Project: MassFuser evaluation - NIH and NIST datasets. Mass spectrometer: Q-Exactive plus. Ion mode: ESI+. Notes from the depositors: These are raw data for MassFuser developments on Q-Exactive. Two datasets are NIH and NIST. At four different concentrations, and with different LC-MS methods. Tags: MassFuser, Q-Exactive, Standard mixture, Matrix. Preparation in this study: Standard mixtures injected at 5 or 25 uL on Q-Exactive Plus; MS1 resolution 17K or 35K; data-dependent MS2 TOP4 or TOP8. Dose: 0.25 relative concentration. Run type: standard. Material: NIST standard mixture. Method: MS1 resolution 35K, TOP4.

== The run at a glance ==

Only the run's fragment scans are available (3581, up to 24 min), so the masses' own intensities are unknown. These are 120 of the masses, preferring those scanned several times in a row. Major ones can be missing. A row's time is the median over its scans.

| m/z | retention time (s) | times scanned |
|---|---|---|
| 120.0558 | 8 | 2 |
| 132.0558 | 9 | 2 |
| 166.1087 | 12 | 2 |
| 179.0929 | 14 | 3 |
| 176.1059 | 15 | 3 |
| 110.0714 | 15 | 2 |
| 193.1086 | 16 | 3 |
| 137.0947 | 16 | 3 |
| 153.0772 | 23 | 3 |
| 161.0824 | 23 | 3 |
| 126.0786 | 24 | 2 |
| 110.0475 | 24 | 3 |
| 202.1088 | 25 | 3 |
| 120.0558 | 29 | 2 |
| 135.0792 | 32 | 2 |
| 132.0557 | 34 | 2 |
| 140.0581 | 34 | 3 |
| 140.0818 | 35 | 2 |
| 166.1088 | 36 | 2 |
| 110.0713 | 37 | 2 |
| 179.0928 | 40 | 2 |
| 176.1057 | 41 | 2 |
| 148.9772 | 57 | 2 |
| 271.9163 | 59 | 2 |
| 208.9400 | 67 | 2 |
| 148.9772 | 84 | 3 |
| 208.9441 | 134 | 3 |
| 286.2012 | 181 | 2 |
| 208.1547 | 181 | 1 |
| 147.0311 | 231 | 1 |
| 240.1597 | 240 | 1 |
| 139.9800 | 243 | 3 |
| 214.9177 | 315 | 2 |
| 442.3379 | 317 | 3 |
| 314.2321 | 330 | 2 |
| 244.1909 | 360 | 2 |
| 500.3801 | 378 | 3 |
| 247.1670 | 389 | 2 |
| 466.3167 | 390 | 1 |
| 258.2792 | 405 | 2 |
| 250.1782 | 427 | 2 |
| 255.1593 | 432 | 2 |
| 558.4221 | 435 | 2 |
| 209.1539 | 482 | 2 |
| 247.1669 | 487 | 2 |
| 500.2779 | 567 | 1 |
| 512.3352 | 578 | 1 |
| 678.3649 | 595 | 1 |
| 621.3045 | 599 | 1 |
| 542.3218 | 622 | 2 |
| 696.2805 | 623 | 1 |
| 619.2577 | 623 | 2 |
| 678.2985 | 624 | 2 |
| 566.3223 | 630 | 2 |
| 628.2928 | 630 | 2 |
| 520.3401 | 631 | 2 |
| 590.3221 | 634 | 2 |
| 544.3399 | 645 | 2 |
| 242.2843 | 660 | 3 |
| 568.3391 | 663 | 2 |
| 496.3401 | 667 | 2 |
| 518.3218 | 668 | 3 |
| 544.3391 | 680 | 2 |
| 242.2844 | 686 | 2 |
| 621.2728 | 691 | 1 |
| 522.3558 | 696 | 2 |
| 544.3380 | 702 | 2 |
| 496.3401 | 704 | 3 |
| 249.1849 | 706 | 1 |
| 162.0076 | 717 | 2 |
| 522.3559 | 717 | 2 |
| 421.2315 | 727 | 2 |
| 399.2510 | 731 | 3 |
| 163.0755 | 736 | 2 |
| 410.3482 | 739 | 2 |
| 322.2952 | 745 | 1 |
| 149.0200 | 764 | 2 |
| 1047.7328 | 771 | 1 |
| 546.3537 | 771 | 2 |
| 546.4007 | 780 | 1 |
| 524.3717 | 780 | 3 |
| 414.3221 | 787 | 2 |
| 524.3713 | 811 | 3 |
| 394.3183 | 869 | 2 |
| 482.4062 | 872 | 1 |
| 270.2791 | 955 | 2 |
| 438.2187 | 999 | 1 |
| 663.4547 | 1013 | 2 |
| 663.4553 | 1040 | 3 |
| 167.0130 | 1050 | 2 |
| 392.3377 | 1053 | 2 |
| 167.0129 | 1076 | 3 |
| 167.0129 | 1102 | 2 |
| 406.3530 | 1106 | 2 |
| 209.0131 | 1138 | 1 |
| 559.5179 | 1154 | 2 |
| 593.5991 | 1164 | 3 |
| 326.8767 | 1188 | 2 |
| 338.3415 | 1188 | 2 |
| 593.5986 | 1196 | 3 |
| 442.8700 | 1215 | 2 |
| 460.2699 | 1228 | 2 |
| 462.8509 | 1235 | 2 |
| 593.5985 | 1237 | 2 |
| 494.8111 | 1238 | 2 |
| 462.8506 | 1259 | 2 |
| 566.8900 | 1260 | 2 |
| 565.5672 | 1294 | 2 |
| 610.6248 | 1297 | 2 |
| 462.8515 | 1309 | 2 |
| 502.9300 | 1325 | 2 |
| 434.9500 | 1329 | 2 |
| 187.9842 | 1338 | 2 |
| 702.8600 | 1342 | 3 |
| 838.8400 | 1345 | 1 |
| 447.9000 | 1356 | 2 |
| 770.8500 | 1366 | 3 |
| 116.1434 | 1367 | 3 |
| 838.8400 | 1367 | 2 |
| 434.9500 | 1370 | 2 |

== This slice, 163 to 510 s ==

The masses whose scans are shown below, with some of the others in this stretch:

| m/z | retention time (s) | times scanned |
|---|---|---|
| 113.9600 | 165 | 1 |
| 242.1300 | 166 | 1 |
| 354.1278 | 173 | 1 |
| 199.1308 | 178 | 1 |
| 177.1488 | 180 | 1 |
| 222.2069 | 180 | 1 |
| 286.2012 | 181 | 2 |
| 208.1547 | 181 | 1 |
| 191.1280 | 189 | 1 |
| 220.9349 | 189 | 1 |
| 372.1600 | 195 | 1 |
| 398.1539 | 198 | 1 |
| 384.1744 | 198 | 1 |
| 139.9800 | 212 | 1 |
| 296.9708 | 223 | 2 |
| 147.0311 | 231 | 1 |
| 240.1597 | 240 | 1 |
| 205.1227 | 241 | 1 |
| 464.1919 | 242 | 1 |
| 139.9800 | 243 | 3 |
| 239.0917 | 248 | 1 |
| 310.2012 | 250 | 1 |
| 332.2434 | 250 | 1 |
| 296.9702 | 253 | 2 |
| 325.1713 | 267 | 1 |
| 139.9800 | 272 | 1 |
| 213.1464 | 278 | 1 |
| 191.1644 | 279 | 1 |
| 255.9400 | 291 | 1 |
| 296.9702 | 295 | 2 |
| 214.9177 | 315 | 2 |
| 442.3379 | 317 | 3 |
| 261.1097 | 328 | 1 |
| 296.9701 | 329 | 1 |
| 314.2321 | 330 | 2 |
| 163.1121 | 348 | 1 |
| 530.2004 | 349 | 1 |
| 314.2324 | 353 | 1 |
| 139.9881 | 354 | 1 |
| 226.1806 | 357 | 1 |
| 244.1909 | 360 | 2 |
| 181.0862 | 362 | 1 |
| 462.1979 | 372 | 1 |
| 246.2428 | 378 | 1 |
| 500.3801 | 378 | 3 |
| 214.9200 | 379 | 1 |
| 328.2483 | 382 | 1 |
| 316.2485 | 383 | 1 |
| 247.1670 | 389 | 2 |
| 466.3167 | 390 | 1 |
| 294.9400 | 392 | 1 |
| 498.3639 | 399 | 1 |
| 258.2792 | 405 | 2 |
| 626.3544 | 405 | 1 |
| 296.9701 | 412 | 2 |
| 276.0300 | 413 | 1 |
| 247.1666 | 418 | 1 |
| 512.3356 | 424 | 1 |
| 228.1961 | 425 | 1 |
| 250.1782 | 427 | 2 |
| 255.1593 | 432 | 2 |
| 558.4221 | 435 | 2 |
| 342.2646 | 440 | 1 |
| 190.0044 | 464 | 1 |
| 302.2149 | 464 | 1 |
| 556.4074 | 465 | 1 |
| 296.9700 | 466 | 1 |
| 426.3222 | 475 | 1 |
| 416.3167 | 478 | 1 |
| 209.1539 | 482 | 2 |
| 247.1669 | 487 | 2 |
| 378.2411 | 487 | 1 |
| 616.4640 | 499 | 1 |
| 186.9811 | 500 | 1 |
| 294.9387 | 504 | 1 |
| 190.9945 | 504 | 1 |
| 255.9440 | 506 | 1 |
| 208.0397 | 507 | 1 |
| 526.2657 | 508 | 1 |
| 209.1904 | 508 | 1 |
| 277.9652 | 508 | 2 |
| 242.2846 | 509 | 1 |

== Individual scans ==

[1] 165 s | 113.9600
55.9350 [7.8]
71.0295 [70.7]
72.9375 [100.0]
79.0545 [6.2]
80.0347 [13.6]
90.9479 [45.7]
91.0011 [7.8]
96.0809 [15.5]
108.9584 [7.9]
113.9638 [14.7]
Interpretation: No confident formula. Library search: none.

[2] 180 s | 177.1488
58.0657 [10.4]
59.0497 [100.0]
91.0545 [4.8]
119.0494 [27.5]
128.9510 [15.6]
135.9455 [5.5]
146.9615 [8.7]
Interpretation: Likely formula C9H20O3 ([M+H]+, ion C9H21O3+). Estimated probability 0.80.
Peaks: m/z 59.0497 C3H7O+
Chance of each structure for C9H20O3 [M+H]+: 1-(1-propoxypropan-2-yloxy)propan-2-ol, CCCOCC(C)OCC(C)O: 0.21; something else: 0.79

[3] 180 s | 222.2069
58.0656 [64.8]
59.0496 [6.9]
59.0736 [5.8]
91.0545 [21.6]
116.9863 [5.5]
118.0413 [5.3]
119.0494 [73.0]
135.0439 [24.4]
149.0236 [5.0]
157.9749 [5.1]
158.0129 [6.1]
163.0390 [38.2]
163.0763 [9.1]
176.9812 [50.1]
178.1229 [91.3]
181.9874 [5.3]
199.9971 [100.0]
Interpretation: No confident formula. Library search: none.

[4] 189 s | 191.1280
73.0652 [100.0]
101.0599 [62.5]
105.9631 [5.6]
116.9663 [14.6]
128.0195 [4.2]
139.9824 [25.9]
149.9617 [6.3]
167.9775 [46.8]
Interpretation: Likely formula C9H18O4 ([M+H]+, ion C9H19O4+). Estimated probability 0.87.
Peaks: m/z 101.0599 C5H9O2+ loss of C4H10O2; m/z 73.0652 C4H9O+
Chance of each structure for C9H18O4 [M+H]+: 1-(1-methoxypropan-2-yloxy)propan-2-yl acetate, COCC(C)OCC(C)OC(C)=O: 0.24; something else: 0.76

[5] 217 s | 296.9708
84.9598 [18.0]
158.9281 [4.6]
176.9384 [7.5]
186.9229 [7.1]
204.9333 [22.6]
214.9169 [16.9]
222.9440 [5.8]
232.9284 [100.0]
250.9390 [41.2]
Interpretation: Likely inorganic or metal-containing ion. Estimated probability 0.80.

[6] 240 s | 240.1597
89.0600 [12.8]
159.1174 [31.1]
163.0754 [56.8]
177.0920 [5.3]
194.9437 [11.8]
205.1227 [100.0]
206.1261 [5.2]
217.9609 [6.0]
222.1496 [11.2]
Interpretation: Likely 2-Hydroxyibuprofen, CC(C(=O)O)c1ccc(CC(C)(C)O)cc1 (C13H18O3, [M+NH4]+). Estimated probability 0.80.
Peaks: m/z 222.1496 C13H20NO2+ loss of H2O; m/z 205.1227 C13H17O2+ loss of H2O + NH3; m/z 177.0920 C11H13O2+; m/z 163.0754 C10H11O2+ from *Cc1ccc(C(C)C(=O)O)cc1; m/z 159.1174 C12H15+
Chance of each structure for C13H18O3 [M+NH4]+: 2-Hydroxyibuprofen, CC(C(=O)O)c1ccc(CC(C)(C)O)cc1: 0.80; something else: 0.20

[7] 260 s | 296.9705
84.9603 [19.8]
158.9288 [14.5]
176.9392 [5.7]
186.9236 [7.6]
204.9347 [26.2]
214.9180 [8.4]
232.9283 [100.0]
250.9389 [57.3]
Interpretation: Likely inorganic or metal-containing ion. Estimated probability 0.80.

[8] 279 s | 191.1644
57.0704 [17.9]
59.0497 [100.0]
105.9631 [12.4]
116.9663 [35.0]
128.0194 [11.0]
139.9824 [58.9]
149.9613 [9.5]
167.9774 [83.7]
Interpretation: Likely formula C10H22O3 ([M+H]+, ion C10H23O3+). Some main peaks are unassigned, so the spectrum may be mixed.

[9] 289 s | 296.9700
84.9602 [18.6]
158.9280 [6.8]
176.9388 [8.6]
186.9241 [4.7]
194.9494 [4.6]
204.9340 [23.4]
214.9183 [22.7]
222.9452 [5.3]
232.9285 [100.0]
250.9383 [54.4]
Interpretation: Likely inorganic or metal-containing ion. Estimated probability 0.80.

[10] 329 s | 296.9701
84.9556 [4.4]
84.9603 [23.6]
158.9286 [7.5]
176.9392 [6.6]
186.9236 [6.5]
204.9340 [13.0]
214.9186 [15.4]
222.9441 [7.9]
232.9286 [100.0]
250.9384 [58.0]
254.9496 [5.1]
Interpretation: Likely inorganic or metal-containing ion. Estimated probability 0.80.

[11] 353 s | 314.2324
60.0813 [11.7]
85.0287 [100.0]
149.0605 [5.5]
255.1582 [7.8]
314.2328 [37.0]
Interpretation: Fragments are those of a acylcarnitine. Mass fits CAR 10:1, C17H31NO4, as [M+H]+.
Peaks: m/z 314.2328 C17H32NO4+ precursor; m/z 149.0605 C9H9O2+; m/z 85.0287 C4H5O2+; m/z 60.0813 C3H10N+

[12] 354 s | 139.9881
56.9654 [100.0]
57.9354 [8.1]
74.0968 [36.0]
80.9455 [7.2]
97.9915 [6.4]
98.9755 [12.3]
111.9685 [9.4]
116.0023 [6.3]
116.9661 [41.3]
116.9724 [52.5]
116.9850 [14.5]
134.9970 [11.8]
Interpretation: Likely inorganic or metal-containing ion. Estimated probability 0.80.

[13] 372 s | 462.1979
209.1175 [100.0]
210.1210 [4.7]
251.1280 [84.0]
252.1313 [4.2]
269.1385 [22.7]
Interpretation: Likely formula C20H28O11 ([M+NH4]+, ion C20H32NO11+). Estimated probability 0.97.
Peaks: m/z 269.1385 C14H21O5+; m/z 251.1280 C14H19O4+; m/z 209.1175 C12H17O3+

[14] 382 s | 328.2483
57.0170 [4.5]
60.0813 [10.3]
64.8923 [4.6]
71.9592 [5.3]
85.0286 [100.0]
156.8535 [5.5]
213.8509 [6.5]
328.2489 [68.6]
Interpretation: Ion formula C18H34NO4+; adduct and structure open. Estimated probability 0.94.
Peaks: m/z 328.2489 C18H34NO4+ precursor; m/z 85.0286 C4H5O2+; m/z 60.0813 C3H10N+

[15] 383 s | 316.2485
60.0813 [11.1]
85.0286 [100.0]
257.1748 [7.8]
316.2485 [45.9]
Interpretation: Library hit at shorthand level: CAR 10:0 | C17H33NO4 | [M+H]+.
Peaks: m/z 316.2485 C17H34NO4+ precursor; m/z 257.1748 C14H25O4+ loss of C3H9N; m/z 85.0286 C4H5O2+; m/z 60.0813 C3H10N+

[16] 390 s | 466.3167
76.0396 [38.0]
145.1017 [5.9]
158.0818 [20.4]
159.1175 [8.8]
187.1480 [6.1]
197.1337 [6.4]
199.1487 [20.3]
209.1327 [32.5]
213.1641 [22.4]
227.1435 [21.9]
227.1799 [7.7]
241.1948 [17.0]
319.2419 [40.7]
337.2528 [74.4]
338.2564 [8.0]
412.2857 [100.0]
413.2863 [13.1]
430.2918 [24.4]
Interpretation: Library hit: glycocholic acid; C26H43NO6; [M+H]+; CC(CCC(=O)NCC(=O)O)C1CCC2C3C(O)CC4CC(O)CCC4(C)C3CC(O)C12C.
Peaks: m/z 412.2857 C26H38NO3+ loss of 3 H2O; m/z 337.2528 C24H33O+; m/z 319.2419 C24H31+; m/z 241.1948 C18H25+; m/z 227.1799 C17H23+; m/z 227.1435 C16H19O+; m/z 213.1641 C16H21+; m/z 209.1327 C16H17+; m/z 199.1487 C15H19+; m/z 197.1337 C15H17+; m/z 187.1480 C14H19+; m/z 159.1175 C12H15+; m/z 158.0818 C7H12NO3+ from *C(C)CCC(=O)NCC(=O)O; m/z 145.1017 C11H13+; m/z 76.0396 C2H6NO2+

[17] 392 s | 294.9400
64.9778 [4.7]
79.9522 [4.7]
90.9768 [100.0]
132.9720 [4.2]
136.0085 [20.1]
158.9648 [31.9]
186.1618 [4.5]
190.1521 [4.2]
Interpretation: Likely salt cluster ion. Estimated probability 0.80.

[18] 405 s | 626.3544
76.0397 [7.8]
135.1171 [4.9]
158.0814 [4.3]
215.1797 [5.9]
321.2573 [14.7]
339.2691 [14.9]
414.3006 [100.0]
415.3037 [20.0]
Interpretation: Likely formula C32H51NO11 ([M+H]+, ion C32H52NO11+). Estimated probability 0.93. Class: Steroids and steroid derivatives.
Peaks: m/z 414.3006 C26H40NO3+; m/z 339.2691 C24H35O+; m/z 321.2573 C24H33+; m/z 215.1797 C16H23+; m/z 158.0814 C7H12NO3+; m/z 135.1171 C10H15+; m/z 76.0397 C2H6NO2+
Chance of each structure for C32H51NO11 [M+H]+: Glycochenodeoxycholic acid 3-glucuronide, CC(CCC(=O)NCC(=O)O)C1CCC2C3C(O)CC4CC(OC5OC(C(=O)O)C(O)C(O)C5O)CCC4(C)C3CCC12C: 0.24; CC(CCC(=O)NCC(=O)O)C1CCC2C3CCC4CC(OC5OC(C(=O)O)C(O)C(O)C5O)CCC4(C)C3CC(O)C12C (in silico): 0.11; something else: 0.65

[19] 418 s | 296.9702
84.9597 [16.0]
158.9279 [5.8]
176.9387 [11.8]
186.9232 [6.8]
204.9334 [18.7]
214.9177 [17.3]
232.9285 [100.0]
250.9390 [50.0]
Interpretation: Likely inorganic or metal-containing ion. Estimated probability 0.80.

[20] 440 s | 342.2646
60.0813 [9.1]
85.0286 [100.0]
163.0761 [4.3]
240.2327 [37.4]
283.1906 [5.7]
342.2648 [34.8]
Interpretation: Fragments are those of a acylcarnitine. Mass fits CAR 12:1, C19H35NO4, as [M+H]+.
Peaks: m/z 342.2648 C19H36NO4+ precursor; m/z 283.1906 C16H27O4+ loss of C3H9N; m/z 240.2327 C15H30NO+; m/z 163.0761 C10H11O2+; m/z 85.0286 C4H5O2+; m/z 60.0813 C3H10N+

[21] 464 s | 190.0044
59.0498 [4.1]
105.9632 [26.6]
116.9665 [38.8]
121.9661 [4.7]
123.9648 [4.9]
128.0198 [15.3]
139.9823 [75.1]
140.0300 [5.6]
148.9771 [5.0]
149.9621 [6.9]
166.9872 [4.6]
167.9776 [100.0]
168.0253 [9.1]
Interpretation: Likely inorganic or metal-containing ion. Estimated probability 0.80.

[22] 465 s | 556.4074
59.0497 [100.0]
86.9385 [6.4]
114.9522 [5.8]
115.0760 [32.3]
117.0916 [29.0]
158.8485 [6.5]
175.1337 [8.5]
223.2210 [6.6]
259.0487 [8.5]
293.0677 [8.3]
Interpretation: Likely formula C27H54O10 ([M+NH4]+, ion C27H58NO10+). Estimated probability 0.92. Class: Organooxygen compounds.
Peaks: m/z 175.1337 C9H19O3+; m/z 117.0916 C6H13O2+; m/z 115.0760 C6H11O2+; m/z 59.0497 C3H7O+
Chance of each structure for C27H54O10 [M+NH4]+: CC(O)COC(C)COC(C)COC(C)COC(C)COC(C)COC(C)COC(C)COCC1CO1 (in silico): 0.11; CC(CO)OCC(C)OCC(C)OCC(C)OCC(C)OCC(C)OCC(C)OCC(C)OCC1CO1 (in silico): 0.03; something else: 0.86

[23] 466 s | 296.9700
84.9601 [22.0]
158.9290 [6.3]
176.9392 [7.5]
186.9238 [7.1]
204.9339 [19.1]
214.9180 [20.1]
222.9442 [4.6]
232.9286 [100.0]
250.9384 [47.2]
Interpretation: Likely inorganic or metal-containing ion. Estimated probability 0.80.

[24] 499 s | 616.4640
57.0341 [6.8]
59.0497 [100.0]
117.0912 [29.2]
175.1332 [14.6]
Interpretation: Likely PPG (10), CC(O)COC(C)COC(C)COC(C)COC(C)COC(C)COC(C)COC(C)COC(C)COC(C)CO (C30H62O11, [M+NH4]+). Estimated probability 0.81.
Peaks: m/z 175.1332 C9H19O3+; m/z 117.0912 C6H13O2+; m/z 59.0497 C3H7O+; m/z 57.0341 C3H5O+
Chance of each structure for C30H62O11 [M+NH4]+: PPG (10), CC(O)COC(C)COC(C)COC(C)COC(C)COC(C)COC(C)COC(C)COC(C)COC(C)CO: 0.81; CC(O)COC(C)COC(C)COC(C)COC(C)COCC(C)OCC(C)OCC(C)OCC(C)OCC(C)O: 0.06; something else: 0.13

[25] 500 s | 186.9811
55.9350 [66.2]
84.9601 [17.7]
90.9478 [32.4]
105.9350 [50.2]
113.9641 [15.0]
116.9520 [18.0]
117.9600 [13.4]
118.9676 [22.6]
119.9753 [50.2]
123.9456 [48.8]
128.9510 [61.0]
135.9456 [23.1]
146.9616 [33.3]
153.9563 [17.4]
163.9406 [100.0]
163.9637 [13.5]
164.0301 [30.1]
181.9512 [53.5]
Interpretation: Likely inorganic or metal-containing ion. Estimated probability 0.80.

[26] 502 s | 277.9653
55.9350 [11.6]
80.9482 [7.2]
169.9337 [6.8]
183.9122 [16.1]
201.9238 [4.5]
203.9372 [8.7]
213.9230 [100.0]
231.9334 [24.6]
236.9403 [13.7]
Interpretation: Likely inorganic or metal-containing ion. Estimated probability 0.80.

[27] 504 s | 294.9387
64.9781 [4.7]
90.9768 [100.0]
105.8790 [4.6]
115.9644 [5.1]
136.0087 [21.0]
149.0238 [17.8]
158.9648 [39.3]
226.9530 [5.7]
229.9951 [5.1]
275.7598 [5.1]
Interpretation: Likely salt cluster ion. Estimated probability 0.92.

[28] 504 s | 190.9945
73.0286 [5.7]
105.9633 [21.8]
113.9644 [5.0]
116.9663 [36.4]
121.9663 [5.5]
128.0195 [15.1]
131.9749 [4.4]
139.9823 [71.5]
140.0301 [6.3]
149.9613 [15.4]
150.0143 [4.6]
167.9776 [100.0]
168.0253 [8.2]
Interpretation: Likely inorganic or metal-containing ion. Estimated probability 0.80.

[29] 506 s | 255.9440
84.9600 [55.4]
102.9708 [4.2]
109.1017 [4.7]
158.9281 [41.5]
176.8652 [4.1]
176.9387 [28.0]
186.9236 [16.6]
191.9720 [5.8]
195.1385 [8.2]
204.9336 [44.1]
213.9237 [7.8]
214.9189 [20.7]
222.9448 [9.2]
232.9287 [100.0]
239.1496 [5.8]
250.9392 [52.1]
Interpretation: Likely inorganic or metal-containing ion. Estimated probability 0.80.

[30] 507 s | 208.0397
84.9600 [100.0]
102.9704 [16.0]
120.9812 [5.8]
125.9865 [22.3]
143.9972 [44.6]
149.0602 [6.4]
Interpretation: Reads as calcium adduct ion (CaC7H10N3O2+). Estimated probability 0.80.

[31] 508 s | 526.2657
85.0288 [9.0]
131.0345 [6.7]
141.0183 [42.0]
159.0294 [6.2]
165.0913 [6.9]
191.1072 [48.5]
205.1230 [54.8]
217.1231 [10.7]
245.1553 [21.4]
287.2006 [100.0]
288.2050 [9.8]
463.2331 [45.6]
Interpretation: Likely formula C26H36O10 ([M+NH4]+, ion C26H40NO10+). Estimated probability 0.88.
Peaks: m/z 463.2331 C25H35O8+ loss of CH5NO2; m/z 287.2006 C19H27O2+; m/z 217.1231 C14H17O2+; m/z 205.1230 C13H17O2+; m/z 191.1072 C12H15O2+; m/z 165.0913 C10H13O2+; m/z 159.0294 C6H7O5+; m/z 141.0183 C6H5O4+; m/z 131.0345 C5H7O4+; m/z 85.0288 C4H5O2+

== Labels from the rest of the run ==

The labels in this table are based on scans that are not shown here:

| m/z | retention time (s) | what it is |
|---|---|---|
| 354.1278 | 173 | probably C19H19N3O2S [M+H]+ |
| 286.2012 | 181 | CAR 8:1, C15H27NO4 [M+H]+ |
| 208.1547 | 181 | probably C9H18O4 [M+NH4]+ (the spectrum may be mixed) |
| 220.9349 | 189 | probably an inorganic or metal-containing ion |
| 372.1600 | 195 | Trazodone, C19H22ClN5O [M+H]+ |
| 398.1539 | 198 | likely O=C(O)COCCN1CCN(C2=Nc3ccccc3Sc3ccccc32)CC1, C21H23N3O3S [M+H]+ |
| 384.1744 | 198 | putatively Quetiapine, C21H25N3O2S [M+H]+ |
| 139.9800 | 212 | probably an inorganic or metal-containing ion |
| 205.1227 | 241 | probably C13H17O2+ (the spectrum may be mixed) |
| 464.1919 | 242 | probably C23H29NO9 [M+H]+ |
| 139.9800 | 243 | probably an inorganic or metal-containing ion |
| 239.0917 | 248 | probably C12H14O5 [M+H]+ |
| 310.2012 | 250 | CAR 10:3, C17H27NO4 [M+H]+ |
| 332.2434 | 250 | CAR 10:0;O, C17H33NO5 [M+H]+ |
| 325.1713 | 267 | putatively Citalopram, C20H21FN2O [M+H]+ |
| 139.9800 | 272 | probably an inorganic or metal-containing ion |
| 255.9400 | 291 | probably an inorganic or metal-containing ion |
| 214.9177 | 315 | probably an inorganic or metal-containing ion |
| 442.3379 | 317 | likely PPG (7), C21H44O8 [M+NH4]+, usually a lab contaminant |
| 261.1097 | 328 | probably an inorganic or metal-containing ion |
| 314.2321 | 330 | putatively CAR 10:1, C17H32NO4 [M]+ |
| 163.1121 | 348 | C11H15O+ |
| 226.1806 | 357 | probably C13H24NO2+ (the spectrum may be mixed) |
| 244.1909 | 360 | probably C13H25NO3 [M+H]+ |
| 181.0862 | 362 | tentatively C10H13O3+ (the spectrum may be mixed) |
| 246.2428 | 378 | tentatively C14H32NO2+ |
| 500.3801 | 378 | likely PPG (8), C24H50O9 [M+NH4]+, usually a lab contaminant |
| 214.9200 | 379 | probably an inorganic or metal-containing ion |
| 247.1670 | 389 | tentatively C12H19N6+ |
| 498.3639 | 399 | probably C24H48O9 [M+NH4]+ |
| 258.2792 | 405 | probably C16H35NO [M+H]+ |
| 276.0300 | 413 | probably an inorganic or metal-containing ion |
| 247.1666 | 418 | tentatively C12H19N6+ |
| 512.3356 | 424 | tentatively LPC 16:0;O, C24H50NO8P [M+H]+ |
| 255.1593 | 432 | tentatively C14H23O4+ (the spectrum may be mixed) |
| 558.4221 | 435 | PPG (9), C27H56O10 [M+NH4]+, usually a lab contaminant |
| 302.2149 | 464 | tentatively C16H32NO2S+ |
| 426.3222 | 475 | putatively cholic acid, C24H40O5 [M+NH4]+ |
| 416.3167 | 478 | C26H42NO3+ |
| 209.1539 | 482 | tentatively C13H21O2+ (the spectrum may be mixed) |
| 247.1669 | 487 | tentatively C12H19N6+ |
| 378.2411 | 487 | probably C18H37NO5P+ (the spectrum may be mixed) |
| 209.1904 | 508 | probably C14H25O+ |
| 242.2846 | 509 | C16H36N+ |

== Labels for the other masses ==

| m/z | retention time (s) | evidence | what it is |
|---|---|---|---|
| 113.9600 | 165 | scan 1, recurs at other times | unassigned (perhaps background, or a peak's tail) |
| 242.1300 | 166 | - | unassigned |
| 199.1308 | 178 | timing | probably [M+Na]+ of the molecule that gives 177.1488 (C9H20O3) |
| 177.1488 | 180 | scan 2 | probably C9H20O3 [M+H]+ |
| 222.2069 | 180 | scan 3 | unassigned |
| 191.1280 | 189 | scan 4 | probably C9H18O4 [M+H]+ |
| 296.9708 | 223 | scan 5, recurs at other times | probably an inorganic or metal-containing ion (perhaps background, or a peak's tail) |
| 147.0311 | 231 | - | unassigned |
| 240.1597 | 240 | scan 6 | likely 2-Hydroxyibuprofen, C13H18O3 [M+NH4]+ |
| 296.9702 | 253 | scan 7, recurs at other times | probably an inorganic or metal-containing ion (perhaps background, or a peak's tail) |
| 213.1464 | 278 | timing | probably [M+Na]+ of the molecule that gives 191.1644 (C10H22O3) |
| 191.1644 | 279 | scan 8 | probably C10H22O3 [M+H]+ (the spectrum may be mixed) |
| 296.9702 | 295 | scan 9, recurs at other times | probably an inorganic or metal-containing ion (perhaps background, or a peak's tail) |
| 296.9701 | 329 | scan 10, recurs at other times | probably an inorganic or metal-containing ion (perhaps background, or a peak's tail) |
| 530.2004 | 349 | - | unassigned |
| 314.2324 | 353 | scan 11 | CAR 10:1, C17H31NO4 [M+H]+ |
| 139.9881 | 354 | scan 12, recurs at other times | probably an inorganic or metal-containing ion (perhaps background, or a peak's tail) |
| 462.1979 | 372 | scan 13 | probably C20H28O11 [M+NH4]+ |
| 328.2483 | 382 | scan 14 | C18H34NO4+ |
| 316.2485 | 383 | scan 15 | putatively CAR 10:0, C17H33NO4 [M+H]+ |
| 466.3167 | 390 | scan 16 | putatively glycocholic acid, C26H43NO6 [M+H]+ |
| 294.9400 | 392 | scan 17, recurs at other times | probably a salt cluster ion (perhaps background, or a peak's tail) |
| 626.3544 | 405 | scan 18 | probably C32H51NO11 [M+H]+ |
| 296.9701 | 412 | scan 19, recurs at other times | probably an inorganic or metal-containing ion (perhaps background, or a peak's tail) |
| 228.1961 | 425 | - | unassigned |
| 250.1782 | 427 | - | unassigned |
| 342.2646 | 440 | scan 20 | CAR 12:1, C19H35NO4 [M+H]+ |
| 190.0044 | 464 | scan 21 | probably an inorganic or metal-containing ion |
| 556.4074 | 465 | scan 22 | probably C27H54O10 [M+NH4]+ |
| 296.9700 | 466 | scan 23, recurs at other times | probably an inorganic or metal-containing ion (perhaps background, or a peak's tail) |
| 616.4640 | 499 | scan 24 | likely PPG (10), C30H62O11 [M+NH4]+, usually a lab contaminant |
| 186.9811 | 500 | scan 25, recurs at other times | probably an inorganic or metal-containing ion (perhaps background, or a peak's tail) |
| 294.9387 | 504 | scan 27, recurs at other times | probably a salt cluster ion (perhaps background, or a peak's tail) |
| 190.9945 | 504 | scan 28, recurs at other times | probably an inorganic or metal-containing ion (perhaps background, or a peak's tail) |
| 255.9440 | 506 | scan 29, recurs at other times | probably an inorganic or metal-containing ion (perhaps background, or a peak's tail) |
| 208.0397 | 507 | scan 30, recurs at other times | probably a calcium adduct ion (perhaps background, or a peak's tail) |
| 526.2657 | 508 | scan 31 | probably C26H36O10 [M+NH4]+ |
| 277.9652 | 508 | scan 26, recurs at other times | probably an inorganic or metal-containing ion (perhaps background, or a peak's tail) |

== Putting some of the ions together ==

- At 180 s, 2 masses probably come from one molecule, C9H20O3: 177.1488 [M+H]+ and 199.1308 [M+Na]+.
- At 279 s, 2 masses probably come from one molecule, C10H22O3: 191.1644 [M+H]+ and 213.1464 [M+Na]+.